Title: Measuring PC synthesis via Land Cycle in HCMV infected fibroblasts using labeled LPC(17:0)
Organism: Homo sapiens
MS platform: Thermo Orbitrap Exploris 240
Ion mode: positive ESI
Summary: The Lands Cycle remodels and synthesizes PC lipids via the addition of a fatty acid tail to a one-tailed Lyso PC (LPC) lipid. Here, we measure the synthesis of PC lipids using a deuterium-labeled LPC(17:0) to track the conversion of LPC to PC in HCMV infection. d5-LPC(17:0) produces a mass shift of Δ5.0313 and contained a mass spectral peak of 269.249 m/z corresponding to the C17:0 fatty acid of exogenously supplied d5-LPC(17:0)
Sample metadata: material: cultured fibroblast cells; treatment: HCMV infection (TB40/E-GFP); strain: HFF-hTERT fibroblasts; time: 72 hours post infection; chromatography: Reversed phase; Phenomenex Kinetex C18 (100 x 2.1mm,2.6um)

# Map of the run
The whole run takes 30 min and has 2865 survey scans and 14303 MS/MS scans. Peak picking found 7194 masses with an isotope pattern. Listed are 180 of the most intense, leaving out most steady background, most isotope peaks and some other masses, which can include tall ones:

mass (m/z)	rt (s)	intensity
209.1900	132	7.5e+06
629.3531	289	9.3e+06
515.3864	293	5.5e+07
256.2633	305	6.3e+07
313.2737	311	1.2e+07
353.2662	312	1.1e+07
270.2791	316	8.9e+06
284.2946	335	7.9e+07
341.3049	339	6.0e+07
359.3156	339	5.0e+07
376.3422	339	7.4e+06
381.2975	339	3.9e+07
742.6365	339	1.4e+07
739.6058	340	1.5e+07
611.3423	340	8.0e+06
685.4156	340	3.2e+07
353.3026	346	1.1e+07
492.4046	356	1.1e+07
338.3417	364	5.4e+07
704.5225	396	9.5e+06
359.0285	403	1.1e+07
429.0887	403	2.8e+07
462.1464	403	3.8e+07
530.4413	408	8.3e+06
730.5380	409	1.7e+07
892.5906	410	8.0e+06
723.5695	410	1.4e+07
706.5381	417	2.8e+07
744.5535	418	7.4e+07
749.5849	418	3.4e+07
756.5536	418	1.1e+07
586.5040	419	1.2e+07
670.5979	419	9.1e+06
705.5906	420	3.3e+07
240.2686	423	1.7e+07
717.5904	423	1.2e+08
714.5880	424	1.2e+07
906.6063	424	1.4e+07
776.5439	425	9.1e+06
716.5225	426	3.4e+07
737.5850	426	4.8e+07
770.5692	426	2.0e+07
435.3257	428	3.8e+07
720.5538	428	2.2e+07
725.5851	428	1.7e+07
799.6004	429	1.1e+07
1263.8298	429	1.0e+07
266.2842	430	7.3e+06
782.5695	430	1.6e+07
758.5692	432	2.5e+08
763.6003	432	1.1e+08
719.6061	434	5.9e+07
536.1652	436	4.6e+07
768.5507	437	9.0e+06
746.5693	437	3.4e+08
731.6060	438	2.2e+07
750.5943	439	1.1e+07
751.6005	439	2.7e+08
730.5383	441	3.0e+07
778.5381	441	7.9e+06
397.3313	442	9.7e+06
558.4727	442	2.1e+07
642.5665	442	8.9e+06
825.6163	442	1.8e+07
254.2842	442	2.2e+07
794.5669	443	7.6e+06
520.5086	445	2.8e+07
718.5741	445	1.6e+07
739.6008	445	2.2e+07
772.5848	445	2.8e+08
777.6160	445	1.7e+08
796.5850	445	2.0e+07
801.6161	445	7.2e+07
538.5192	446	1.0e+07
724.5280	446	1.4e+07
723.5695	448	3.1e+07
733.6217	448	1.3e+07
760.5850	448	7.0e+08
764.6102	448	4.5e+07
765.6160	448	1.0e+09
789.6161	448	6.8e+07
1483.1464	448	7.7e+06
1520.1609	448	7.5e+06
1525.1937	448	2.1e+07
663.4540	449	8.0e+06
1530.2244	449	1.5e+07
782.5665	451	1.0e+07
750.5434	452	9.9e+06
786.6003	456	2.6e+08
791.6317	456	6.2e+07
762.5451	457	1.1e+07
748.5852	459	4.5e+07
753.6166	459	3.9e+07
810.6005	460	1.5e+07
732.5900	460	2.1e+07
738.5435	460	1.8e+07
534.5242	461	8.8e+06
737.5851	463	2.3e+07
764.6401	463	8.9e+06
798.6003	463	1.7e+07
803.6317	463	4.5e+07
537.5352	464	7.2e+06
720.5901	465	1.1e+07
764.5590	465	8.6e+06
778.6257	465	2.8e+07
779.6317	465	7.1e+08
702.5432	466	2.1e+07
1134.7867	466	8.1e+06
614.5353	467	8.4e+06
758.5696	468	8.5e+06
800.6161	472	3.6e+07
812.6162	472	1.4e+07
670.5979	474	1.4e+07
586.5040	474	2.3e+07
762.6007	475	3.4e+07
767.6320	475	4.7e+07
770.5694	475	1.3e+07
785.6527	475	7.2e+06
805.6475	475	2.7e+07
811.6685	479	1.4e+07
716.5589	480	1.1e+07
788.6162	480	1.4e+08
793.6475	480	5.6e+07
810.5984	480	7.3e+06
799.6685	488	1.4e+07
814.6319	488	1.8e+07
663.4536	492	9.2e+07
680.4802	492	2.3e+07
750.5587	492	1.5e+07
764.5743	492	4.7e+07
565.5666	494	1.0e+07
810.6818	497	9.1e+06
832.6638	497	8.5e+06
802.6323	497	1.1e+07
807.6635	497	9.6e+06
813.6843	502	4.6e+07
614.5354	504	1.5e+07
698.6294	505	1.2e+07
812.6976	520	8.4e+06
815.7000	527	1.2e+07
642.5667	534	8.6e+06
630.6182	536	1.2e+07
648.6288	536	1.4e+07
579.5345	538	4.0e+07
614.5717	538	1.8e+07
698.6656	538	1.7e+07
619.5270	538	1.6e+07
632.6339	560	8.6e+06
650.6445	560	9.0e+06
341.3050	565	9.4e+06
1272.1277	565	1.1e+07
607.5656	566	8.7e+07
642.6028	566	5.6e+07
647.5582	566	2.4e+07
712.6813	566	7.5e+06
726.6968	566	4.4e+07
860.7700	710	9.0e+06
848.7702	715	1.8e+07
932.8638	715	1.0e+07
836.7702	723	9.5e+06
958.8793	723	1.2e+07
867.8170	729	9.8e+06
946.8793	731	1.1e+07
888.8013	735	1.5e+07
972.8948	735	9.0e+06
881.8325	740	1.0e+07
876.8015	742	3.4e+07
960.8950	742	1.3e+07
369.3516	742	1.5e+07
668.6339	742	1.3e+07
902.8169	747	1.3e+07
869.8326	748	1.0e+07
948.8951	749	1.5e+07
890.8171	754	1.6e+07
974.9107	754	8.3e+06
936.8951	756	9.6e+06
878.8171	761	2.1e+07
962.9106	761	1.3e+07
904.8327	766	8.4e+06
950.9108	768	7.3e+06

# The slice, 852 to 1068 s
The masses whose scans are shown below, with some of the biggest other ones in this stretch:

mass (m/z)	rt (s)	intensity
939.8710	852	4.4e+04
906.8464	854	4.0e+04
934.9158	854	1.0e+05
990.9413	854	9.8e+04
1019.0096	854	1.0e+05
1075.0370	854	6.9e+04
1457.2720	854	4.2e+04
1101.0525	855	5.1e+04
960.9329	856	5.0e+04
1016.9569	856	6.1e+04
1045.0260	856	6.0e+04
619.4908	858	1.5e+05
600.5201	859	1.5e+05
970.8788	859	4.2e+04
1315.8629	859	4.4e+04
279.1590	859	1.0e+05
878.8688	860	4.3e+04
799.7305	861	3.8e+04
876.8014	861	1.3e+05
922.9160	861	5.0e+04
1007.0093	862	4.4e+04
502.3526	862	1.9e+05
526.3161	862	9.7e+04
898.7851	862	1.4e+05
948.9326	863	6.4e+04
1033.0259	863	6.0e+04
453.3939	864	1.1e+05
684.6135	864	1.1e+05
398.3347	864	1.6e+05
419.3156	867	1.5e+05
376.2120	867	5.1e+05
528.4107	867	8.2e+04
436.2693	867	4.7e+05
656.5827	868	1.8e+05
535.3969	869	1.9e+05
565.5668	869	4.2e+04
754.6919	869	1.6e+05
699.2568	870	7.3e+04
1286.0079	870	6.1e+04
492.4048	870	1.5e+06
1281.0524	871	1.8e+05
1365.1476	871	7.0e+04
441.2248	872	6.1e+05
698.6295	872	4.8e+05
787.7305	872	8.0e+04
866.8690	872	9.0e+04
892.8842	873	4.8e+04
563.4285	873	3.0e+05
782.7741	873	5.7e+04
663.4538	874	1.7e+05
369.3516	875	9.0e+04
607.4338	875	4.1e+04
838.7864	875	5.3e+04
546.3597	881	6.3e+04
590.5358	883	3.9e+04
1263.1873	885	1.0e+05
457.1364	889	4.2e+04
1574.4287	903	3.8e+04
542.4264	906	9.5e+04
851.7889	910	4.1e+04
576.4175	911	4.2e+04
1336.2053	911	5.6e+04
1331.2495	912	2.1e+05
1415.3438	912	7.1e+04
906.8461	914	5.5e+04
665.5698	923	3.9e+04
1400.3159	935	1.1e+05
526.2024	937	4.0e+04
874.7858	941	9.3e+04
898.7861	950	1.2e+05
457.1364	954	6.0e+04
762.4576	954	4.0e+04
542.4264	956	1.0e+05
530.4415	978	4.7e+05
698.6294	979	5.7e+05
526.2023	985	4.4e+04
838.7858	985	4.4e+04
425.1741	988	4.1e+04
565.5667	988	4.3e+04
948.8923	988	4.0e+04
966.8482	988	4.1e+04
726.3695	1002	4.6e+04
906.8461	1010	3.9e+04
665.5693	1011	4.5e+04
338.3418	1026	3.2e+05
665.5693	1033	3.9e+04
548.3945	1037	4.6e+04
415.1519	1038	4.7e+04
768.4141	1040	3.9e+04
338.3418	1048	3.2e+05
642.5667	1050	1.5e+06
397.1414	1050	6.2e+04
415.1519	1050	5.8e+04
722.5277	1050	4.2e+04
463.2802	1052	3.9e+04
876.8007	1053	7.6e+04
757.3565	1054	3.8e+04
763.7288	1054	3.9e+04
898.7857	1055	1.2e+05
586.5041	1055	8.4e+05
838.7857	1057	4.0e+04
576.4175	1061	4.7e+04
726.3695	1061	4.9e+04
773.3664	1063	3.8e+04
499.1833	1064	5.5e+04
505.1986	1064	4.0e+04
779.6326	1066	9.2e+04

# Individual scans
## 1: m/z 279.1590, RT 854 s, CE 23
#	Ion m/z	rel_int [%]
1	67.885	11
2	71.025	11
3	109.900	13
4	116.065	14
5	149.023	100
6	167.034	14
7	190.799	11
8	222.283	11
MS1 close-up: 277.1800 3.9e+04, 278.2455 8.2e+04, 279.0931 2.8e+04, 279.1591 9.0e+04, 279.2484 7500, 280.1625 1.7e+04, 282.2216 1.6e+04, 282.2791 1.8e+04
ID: Likely formula C16H22O4 ([M+H]+, ion C16H23O4+). (p = 0.95).
Peak assignments: m/z 149.023 C8H5O3+ loss of C8H18O | m/z 167.034 C8H7O4+ loss of C8H16
Chance of each structure for C16H22O4 [M+H]+: Diisobutyl phthalate, CC(C)COC(=O)c1ccccc1C(=O)OCC(C)C, p=0.21 | Dibutyl phthalate, CCCCOC(=O)c1ccccc1C(=O)OCCCC, p=0.06 | 2-Methyl butyl propyl phthalate, CCCOC(=O)c1ccccc1C(=O)OCC(C)CC, p=0.04 | Octyl hydrogen phthalate, CCCCCCCCOC(=O)c1ccccc1C(=O)O, p=0.03 | none of these, p=0.66

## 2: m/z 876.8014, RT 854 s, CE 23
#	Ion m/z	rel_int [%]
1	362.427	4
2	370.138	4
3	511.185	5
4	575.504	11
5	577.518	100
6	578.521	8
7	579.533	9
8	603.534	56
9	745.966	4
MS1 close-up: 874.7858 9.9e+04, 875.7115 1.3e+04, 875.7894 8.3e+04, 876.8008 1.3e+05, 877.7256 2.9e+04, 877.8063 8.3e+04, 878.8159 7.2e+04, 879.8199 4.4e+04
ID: [M+NH4]+ of TG 52:2, C55H102O6 (rule-based lipid annotation).
Peak assignments: m/z 575.504 C37H67O4+ | m/z 577.518 C37H69O4+ | m/z 579.533 C37H71O4+ | m/z 603.534 C39H71O4+

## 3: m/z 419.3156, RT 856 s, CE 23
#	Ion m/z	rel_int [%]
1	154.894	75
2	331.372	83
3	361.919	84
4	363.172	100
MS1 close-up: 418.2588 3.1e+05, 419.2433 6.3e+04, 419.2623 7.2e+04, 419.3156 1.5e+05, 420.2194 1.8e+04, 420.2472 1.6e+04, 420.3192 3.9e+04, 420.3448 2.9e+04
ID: Best ion formula, uncertain: C26H43O4+. Some main peaks are unassigned, so the spectrum may be mixed.

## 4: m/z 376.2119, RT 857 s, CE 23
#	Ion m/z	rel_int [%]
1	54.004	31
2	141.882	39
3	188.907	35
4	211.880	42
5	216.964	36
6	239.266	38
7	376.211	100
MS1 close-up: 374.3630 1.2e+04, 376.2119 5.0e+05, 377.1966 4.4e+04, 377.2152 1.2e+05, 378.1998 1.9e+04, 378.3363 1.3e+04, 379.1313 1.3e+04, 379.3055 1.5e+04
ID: Best ion formula, uncertain: C21H30NO5+. This scan alone may not settle the call. Some main peaks are unassigned, so the spectrum may be mixed.

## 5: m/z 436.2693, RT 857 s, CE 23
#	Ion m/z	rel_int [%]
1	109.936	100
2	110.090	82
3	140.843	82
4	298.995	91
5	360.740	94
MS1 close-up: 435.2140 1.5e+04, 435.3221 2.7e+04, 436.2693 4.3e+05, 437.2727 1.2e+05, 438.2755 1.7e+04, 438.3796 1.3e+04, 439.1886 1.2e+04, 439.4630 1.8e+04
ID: Best ion formula, uncertain: C24H38NO6+. Some main peaks are unassigned, so the spectrum may be mixed.

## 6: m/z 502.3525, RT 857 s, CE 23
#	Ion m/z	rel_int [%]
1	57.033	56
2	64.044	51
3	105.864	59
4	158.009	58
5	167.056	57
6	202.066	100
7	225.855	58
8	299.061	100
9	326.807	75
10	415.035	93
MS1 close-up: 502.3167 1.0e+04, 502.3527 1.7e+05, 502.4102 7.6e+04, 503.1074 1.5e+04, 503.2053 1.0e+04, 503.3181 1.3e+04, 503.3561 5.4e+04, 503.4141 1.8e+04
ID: Best ion formula, uncertain: C30H48NO5+. Some main peaks are unassigned, so the spectrum may be mixed.

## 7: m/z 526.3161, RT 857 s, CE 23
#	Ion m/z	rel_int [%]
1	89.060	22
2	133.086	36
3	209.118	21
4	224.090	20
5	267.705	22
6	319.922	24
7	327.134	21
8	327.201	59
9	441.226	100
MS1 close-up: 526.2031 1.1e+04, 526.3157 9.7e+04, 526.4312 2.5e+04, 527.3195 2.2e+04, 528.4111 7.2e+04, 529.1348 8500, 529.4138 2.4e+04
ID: No confident match or formula.

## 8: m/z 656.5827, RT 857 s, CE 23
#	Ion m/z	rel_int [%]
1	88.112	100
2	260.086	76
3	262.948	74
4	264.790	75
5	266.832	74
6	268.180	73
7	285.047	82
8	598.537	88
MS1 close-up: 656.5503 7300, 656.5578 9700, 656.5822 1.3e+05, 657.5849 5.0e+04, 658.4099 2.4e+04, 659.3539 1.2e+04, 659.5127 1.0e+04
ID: Best ion formula, uncertain: C39H78NO6+. This scan alone may not settle the call. Some main peaks are unassigned, so the spectrum may be mixed.

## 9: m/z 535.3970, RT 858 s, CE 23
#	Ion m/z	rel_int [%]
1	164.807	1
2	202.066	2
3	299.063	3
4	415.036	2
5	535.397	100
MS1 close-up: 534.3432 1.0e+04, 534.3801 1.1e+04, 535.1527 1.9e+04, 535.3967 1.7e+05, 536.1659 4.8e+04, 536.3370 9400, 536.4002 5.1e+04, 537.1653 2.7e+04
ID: Composition C30H56NaO6+; not identified further. This ion alone may not settle the call.

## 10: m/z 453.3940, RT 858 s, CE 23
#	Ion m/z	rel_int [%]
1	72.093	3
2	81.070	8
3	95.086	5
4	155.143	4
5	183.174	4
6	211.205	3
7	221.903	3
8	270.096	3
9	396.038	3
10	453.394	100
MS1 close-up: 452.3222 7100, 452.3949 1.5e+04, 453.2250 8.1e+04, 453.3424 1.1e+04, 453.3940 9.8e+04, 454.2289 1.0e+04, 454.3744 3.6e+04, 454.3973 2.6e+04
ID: Likely formula C28H54O5 ([M+H-H2O]+, ion C28H53O4+). (p = 0.74).
Peak assignments: m/z 81.070 C6H9+ | m/z 95.086 C7H11+ | m/z 155.143 C10H19O+ | m/z 183.174 C12H23O+ | m/z 211.205 C14H27O+ | m/z 453.394 C28H53O4+ (precursor)

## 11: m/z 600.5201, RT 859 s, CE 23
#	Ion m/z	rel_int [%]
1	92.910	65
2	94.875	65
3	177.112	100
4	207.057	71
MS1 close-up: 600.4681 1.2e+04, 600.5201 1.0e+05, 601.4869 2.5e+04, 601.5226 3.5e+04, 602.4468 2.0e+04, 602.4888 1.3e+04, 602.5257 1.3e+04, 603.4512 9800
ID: Best ion formula, uncertain: C35H70NO6+. This scan alone may not settle the call. Some main peaks are unassigned, so the spectrum may be mixed.

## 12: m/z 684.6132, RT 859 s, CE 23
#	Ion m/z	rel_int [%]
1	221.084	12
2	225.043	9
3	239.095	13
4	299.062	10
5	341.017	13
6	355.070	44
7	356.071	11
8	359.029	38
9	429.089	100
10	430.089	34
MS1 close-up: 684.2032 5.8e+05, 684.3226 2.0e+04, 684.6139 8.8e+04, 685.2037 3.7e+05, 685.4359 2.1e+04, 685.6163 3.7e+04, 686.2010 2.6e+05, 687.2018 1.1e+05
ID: Reads as siloxane background ion. (p = 0.95) The spectrum may be mixed.

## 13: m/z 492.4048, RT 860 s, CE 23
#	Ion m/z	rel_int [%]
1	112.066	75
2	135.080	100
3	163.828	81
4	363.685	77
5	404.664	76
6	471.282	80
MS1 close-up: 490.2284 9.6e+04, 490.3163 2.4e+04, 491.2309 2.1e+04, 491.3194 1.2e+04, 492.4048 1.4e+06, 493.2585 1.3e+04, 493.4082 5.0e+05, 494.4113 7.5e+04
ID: Best ion formula, uncertain: C30H54NO4+. This scan alone may not settle the call. Some main peaks are unassigned, so the spectrum may be mixed.

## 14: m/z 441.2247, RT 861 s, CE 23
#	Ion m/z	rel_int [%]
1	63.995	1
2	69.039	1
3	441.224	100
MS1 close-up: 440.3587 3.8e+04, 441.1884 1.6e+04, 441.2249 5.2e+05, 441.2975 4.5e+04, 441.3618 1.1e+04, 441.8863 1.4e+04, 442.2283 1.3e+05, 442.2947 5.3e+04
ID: Best ion formula, uncertain: C24H34NaO6+. This ion alone may not settle the call.

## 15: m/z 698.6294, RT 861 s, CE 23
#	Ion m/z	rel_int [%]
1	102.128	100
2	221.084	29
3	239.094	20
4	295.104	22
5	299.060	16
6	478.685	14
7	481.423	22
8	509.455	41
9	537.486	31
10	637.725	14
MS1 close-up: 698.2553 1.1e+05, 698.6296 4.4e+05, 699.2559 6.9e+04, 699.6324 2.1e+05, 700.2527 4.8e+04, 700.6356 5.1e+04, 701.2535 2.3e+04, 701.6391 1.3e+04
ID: Composition C42H84NO6+; not identified further.

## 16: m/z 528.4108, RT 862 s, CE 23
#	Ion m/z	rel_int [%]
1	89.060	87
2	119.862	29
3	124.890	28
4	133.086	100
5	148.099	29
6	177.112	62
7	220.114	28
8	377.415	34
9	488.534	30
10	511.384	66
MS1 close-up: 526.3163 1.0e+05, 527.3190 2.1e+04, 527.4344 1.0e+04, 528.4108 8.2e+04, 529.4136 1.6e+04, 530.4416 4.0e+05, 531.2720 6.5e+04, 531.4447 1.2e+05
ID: [M+NH4]+ of C26H54O9; a weak lead is CCCCCCCCCCOCCOCCOCCOCCOCCOCCOCCOCCO or something close to it. (p = 0.60).
Peak assignments: m/z 89.060 C4H9O2+ | m/z 133.086 C6H13O3+ | m/z 177.112 C8H17O4+ | m/z 511.384 C26H55O9+ loss of NH3

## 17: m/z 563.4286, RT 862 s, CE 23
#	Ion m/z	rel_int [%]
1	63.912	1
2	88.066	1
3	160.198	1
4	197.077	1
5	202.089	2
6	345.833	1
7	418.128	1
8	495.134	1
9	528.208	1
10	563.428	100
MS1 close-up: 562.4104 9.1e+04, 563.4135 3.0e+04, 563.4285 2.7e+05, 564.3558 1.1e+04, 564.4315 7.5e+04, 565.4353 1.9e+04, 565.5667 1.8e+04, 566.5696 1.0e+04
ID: Best ion formula, uncertain: C32H60NaO6+. This scan alone may not settle the call.

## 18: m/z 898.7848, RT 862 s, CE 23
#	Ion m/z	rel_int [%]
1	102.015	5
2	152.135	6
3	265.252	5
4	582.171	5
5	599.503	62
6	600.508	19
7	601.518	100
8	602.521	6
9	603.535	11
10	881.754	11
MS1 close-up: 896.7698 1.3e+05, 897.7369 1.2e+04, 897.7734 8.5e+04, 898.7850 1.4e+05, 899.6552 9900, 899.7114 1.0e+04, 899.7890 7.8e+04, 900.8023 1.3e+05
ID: [M+NH4]+ of TG 54:5, C57H100O6 (rule-based lipid annotation).
Peak assignments: m/z 265.252 C18H33O+ | m/z 599.503 C39H67O4+ | m/z 601.518 C39H69O4+ | m/z 603.535 C39H71O4+

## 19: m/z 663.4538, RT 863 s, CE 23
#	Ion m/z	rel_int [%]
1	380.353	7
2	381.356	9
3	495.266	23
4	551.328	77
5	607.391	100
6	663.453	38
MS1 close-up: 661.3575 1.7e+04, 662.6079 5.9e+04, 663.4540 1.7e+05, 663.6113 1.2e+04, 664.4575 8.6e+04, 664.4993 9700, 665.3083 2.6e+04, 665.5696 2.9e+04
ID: [M+H]+ of C42H63O4P, probably Tris(2,4-di-tert-butylphenyl)phosphate, CC(C)(C)c1ccc(OP(=O)(Oc2ccc(C(C)(C)C)cc2C(C)(C)C)Oc2ccc(C(C)(C)C)cc2C(C)(C)C)c(C(C)(C)C)c1. (p = 0.78).
Peak assignments: m/z 495.266 C30H40O4P+ loss of C12H24 | m/z 551.328 C34H48O4P+ loss of C8H16 | m/z 607.391 C38H56O4P+ loss of C4H8 | m/z 663.453 C42H64O4P+ (precursor)
Chance of each structure for C42H63O4P [M+H]+: Tris(2,4-di-tert-butylphenyl)phosphate, CC(C)(C)c1ccc(OP(=O)(Oc2ccc(C(C)(C)C)cc2C(C)(C)C)Oc2ccc(C(C)(C)C)cc2C(C)(C)C)c(C(C)(C)C)c1, p=0.78 | none of these, p=0.22

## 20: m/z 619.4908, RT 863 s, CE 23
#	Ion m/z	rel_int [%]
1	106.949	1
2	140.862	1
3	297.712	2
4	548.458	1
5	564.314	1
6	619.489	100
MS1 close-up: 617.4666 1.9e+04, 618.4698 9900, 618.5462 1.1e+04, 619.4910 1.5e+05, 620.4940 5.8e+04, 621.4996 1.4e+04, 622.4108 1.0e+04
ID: Composition C36H68NaO6+; not identified further. This ion alone may not settle the call.

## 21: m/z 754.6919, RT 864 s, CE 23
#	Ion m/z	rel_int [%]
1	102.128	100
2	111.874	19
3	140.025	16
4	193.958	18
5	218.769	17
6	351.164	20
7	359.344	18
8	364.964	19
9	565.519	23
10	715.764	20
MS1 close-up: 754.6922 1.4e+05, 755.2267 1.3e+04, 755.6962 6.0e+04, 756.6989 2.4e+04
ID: Best ion formula, uncertain: C46H92NO6+.

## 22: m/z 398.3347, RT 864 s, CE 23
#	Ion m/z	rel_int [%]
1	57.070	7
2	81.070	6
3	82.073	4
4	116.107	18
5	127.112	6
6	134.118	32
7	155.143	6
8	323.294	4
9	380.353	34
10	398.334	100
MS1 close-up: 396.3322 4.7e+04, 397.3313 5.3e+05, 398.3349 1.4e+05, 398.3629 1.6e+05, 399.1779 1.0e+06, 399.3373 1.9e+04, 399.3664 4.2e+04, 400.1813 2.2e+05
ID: Composition C24H45O4+; not identified further. What was isolated is the M+1 isotope of that ion. The spectrum may be mixed.

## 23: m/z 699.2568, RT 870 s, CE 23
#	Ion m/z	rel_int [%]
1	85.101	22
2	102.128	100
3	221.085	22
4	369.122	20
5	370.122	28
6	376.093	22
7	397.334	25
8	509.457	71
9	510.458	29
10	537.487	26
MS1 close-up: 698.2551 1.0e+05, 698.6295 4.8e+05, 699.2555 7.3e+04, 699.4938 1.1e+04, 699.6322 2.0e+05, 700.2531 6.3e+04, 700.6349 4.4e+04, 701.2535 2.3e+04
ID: Unassigned. The spectrum may be mixed.

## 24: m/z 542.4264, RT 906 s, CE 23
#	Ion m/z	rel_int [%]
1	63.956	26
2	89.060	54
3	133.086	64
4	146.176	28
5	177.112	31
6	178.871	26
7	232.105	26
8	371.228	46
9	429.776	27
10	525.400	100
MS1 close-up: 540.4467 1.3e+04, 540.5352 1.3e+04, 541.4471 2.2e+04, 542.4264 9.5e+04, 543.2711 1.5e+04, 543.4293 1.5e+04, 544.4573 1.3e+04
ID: Likely formula C27H56O9 ([M+NH4]+, ion C27H60NO9+). (p = 0.94). Class: Organooxygen compounds.
Peak assignments: m/z 89.060 C4H9O2+ | m/z 133.086 C6H13O3+ | m/z 177.112 C8H17O4+ | m/z 371.228 C16H35O9+ loss of C11H25N | m/z 525.400 C27H57O9+ loss of NH3
Chance of each structure for C27H56O9 [M+NH4]+: CCCCCCCCCCCOCCOCCOCCOCCOCCOCCOCCOCCO, p=0.47 | none of these, p=0.53

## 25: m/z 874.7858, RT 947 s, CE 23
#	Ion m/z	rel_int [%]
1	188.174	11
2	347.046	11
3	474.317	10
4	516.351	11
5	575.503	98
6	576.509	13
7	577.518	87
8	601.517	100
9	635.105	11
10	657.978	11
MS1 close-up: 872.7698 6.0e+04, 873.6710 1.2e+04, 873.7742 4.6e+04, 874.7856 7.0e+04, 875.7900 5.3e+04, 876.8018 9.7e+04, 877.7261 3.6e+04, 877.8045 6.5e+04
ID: triacylglycerol; TG 52:3; C55H100O6; [M+NH4]+.
Peak assignments: m/z 575.503 C37H67O4+ | m/z 577.518 C37H69O4+ | m/z 601.517 C39H69O4+

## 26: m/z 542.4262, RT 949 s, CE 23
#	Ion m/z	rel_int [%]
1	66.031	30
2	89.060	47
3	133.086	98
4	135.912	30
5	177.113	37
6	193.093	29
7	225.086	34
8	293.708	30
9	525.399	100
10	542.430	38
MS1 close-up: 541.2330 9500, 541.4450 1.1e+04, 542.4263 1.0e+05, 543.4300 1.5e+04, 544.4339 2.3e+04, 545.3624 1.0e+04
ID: Likely formula C27H56O9 ([M+NH4]+, ion C27H60NO9+). (p = 0.94).
Peak assignments: m/z 89.060 C4H9O2+ | m/z 133.086 C6H13O3+ | m/z 177.113 C8H17O4+ | m/z 525.399 C27H57O9+ loss of NH3 | m/z 542.430 C27H60NO9+ (precursor)
Chance of each structure for C27H56O9 [M+NH4]+: CCCCCCCCCCCOCCOCCOCCOCCOCCOCCOCCOCCO, p=0.26 | none of these, p=0.74

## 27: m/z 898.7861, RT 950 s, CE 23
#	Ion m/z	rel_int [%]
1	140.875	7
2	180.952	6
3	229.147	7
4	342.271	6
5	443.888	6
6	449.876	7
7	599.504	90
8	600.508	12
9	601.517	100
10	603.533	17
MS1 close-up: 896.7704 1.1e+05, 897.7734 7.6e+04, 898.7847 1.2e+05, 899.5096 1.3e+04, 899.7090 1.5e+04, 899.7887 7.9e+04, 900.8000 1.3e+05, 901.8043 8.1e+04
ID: Likely formula C57H100O6 ([M+NH4]+, ion C57H104NO6+). (p = 0.96).
Peak assignments: m/z 599.504 C39H67O4+ | m/z 601.517 C39H69O4+ | m/z 603.533 C39H71O4+

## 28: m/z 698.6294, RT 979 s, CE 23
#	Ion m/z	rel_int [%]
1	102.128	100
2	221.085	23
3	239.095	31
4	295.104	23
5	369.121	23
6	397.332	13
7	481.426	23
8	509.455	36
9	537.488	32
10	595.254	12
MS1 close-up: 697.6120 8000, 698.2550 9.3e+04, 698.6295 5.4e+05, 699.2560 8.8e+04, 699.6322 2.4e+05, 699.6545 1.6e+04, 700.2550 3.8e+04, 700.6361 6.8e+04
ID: Composition C42H84NO6+; not identified further. (p = 0.99).
Peak assignments: m/z 397.332 C24H45O4+ | m/z 481.426 C30H57O4+ | m/z 509.455 C32H61O4+ loss of C10H23NO2 | m/z 537.488 C34H65O4+ loss of C8H19NO2

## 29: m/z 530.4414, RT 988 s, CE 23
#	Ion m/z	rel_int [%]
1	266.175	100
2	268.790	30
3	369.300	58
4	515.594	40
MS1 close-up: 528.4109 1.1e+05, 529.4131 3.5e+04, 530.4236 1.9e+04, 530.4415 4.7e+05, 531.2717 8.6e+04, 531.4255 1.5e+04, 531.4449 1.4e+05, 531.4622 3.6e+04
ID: Composition C30H60NO6+; not identified further. (p = 0.93).
Peak assignments: m/z 266.175 C15H24NO3+ | m/z 369.300 C22H41O4+ loss of C8H19NO2

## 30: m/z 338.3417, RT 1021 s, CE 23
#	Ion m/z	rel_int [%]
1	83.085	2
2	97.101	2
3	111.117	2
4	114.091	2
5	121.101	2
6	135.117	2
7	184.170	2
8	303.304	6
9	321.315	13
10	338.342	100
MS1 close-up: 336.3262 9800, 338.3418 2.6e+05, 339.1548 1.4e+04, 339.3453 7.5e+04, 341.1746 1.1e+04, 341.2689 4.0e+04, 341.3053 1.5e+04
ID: Likely formula C22H43NO ([M+H]+, ion C22H44NO+). (p = 0.94).
Peak assignments: m/z 83.085 C6H11+ | m/z 97.101 C7H13+ | m/z 111.117 C8H15+ | m/z 114.091 C6H12NO+ | m/z 121.101 C9H13+ | m/z 135.117 C10H15+ | m/z 184.170 C11H22NO+ loss of C11H22 | m/z 303.304 C22H39+ loss of H2O + NH3 | m/z 321.315 C22H41O+ loss of NH3 | m/z 338.342 C22H44NO+ (precursor)

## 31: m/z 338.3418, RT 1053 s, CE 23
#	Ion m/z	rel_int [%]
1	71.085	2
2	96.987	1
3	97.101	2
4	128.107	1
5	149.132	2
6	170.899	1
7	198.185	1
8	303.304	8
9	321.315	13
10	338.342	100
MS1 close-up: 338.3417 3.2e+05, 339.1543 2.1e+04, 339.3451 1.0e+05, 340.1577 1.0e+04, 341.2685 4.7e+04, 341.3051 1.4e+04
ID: Likely formula C22H43NO ([M+H]+, ion C22H44NO+). (p = 0.86).
Peak assignments: m/z 71.085 C5H11+ | m/z 97.101 C7H13+ | m/z 128.107 C7H14NO+ | m/z 149.132 C11H17+ | m/z 198.185 C12H24NO+ loss of C10H20 | m/z 303.304 C22H39+ loss of H2O + NH3 | m/z 321.315 C22H41O+ loss of NH3 | m/z 338.342 C22H44NO+ (precursor)

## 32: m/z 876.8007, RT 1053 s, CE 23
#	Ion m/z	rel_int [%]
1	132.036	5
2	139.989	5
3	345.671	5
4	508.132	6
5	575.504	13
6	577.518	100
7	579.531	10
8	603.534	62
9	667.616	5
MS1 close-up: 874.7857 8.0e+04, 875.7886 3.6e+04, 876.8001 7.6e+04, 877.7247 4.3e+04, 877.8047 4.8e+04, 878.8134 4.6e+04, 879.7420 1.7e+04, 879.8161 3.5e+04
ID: Lipid: TG 52:2 (C55H102O6, [M+NH4]+).
Peak assignments: m/z 575.504 C37H67O4+ | m/z 577.518 C37H69O4+ | m/z 603.534 C39H71O4+

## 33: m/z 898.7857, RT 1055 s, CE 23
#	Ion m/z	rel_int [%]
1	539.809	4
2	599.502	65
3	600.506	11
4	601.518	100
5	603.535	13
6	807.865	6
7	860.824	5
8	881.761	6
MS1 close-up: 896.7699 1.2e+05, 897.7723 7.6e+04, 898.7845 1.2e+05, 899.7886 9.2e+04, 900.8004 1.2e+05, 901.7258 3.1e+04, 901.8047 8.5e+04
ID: Level 3: TG 54:5 | C57H100O6 | [M+NH4]+.
Peak assignments: m/z 599.502 C39H67O4+ | m/z 601.518 C39H69O4+ | m/z 603.535 C39H71O4+ | m/z 881.761 C57H101O6+ loss of NH3

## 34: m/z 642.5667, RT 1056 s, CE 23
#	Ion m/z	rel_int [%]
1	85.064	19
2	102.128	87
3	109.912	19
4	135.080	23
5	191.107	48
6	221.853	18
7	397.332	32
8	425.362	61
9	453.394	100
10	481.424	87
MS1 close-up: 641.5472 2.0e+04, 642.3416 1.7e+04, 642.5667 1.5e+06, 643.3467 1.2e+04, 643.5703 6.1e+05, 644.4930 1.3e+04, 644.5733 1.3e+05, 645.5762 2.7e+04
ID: Composition C38H76NO6+; not identified further. (p = 1.00).
Peak assignments: m/z 85.064 C5H9O+ | m/z 135.080 C9H11O+ | m/z 191.107 C12H15O2+ | m/z 425.362 C26H49O4+ | m/z 453.394 C28H53O4+ loss of C10H23NO2 | m/z 481.424 C30H57O4+ loss of C8H19NO2

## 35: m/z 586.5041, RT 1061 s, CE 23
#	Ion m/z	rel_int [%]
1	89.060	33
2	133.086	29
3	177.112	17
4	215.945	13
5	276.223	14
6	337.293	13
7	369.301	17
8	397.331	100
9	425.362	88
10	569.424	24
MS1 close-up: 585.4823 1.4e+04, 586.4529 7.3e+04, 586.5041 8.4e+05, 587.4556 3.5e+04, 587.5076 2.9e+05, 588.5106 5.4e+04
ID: Best ion formula, uncertain: C34H68NO6+.
Peak assignments: m/z 397.331 C24H45O4+ loss of C10H23NO2 | m/z 425.362 C26H49O4+ loss of C8H19NO2

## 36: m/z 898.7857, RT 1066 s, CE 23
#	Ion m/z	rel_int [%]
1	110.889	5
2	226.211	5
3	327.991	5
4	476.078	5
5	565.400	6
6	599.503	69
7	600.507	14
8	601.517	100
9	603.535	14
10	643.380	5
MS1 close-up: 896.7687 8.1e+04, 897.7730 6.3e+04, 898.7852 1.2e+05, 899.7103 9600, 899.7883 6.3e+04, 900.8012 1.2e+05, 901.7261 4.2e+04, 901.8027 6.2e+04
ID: Lipid: TG 54:5 (C57H100O6, [M+NH4]+). Only the total of carbons and double bonds is known.
Peak assignments: m/z 599.503 C39H67O4+ | m/z 601.517 C39H69O4+ | m/z 603.535 C39H71O4+

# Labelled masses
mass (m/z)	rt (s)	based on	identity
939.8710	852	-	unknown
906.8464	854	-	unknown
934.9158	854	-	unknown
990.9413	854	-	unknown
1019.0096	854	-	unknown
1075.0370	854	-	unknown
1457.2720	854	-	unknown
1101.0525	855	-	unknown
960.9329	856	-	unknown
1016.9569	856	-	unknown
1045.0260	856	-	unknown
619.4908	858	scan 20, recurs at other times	probably C36H68NaO6+ (perhaps background, or a peak's tail)
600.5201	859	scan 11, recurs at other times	tentatively C35H70NO6+ (the spectrum may be mixed) (perhaps background, or a peak's tail)
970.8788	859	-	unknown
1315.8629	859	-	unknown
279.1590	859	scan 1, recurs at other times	probably C16H22O4 [M+H]+ (perhaps background, or a peak's tail)
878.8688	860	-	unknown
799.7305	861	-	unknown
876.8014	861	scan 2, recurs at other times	TG 52:2, C55H102O6 [M+NH4]+ (perhaps background, or a peak's tail)
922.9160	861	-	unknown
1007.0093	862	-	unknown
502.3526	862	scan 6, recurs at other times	tentatively C30H48NO5+ (the spectrum may be mixed) (perhaps background, or a peak's tail)
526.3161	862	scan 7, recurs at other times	unknown (perhaps background, or a peak's tail)
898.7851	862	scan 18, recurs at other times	TG 54:5, C57H100O6 [M+NH4]+ (perhaps background, or a peak's tail)
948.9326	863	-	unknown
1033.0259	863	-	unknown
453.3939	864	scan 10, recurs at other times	probably C28H54O5 [M+H-H2O]+ (perhaps background, or a peak's tail)
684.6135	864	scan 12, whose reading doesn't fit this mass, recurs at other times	unknown (perhaps background, or a peak's tail)
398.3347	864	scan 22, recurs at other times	perhaps an isotope peak of C24H45O4+ (perhaps background, or a peak's tail)
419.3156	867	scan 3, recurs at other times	tentatively C26H43O4+ (the spectrum may be mixed) (perhaps background, or a peak's tail)
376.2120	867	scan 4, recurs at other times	tentatively C21H30NO5+ (the spectrum may be mixed) (perhaps background, or a peak's tail)
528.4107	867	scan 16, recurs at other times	tentatively CCCCCCCCCCOCCOCCOCCOCCOCCOCCOCCOCCO or an isomer, C26H54O9 [M+NH4]+, usually a lab contaminant (perhaps background, or a peak's tail)
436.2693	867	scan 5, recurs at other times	tentatively C24H38NO6+ (the spectrum may be mixed) (perhaps background, or a peak's tail)
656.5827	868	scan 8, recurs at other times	tentatively C39H78NO6+ (the spectrum may be mixed) (perhaps background, or a peak's tail)
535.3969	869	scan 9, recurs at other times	probably C30H56NaO6+ (perhaps background, or a peak's tail)
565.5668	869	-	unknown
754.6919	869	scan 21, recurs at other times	tentatively C46H92NO6+ (perhaps background, or a peak's tail)
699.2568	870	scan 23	unknown
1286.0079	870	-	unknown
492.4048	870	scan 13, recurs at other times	tentatively C30H54NO4+ (the spectrum may be mixed) (perhaps background, or a peak's tail)
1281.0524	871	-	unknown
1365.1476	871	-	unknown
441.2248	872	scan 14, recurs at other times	tentatively C24H34NaO6+ (perhaps background, or a peak's tail)
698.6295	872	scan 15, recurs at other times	probably C42H84NO6+ (perhaps background, or a peak's tail)
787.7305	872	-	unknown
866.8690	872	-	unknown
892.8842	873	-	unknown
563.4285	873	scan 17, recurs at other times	tentatively C32H60NaO6+ (perhaps background, or a peak's tail)
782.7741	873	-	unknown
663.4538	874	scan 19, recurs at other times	likely Tris(2,4-di-tert-butylphenyl)phosphate, C42H63O4P [M+H]+, usually a lab contaminant (perhaps background, or a peak's tail)
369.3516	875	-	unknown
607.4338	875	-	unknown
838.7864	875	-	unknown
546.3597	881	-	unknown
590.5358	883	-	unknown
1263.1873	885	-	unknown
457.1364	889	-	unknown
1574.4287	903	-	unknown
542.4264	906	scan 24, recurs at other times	probably C27H56O9 [M+NH4]+ (perhaps background, or a peak's tail)
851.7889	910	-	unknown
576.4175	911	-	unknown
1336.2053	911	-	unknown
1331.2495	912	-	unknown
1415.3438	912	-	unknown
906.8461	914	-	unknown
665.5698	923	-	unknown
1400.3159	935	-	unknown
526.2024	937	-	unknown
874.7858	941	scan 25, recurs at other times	TG 52:3, C55H100O6 [M+NH4]+ (perhaps background, or a peak's tail)
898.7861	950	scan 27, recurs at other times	probably C57H100O6 [M+NH4]+ (perhaps background, or a peak's tail)
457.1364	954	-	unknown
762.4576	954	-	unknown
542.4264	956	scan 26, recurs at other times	probably C27H56O9 [M+NH4]+ (perhaps background, or a peak's tail)
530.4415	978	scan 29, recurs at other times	C30H60NO6+ (perhaps background, or a peak's tail)
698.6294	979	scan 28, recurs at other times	C42H84NO6+ (perhaps background, or a peak's tail)
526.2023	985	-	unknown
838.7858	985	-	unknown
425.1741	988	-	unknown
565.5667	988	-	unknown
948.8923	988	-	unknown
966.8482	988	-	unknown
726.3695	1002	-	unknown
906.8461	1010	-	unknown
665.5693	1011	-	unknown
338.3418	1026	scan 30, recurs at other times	probably C22H43NO [M+H]+ (perhaps background, or a peak's tail)
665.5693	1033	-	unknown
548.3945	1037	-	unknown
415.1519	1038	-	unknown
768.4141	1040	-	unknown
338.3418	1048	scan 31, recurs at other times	probably C22H43NO [M+H]+ (perhaps background, or a peak's tail)
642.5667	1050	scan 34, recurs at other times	C38H76NO6+ (perhaps background, or a peak's tail)
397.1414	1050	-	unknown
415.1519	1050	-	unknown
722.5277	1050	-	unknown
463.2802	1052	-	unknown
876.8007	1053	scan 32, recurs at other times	TG 52:2, C55H102O6 [M+NH4]+ (perhaps background, or a peak's tail)
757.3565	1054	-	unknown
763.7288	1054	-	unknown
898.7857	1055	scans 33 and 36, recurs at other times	TG 54:5, C57H100O6 [M+NH4]+ (perhaps background, or a peak's tail)
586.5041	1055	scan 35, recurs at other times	tentatively C34H68NO6+ (perhaps background, or a peak's tail)
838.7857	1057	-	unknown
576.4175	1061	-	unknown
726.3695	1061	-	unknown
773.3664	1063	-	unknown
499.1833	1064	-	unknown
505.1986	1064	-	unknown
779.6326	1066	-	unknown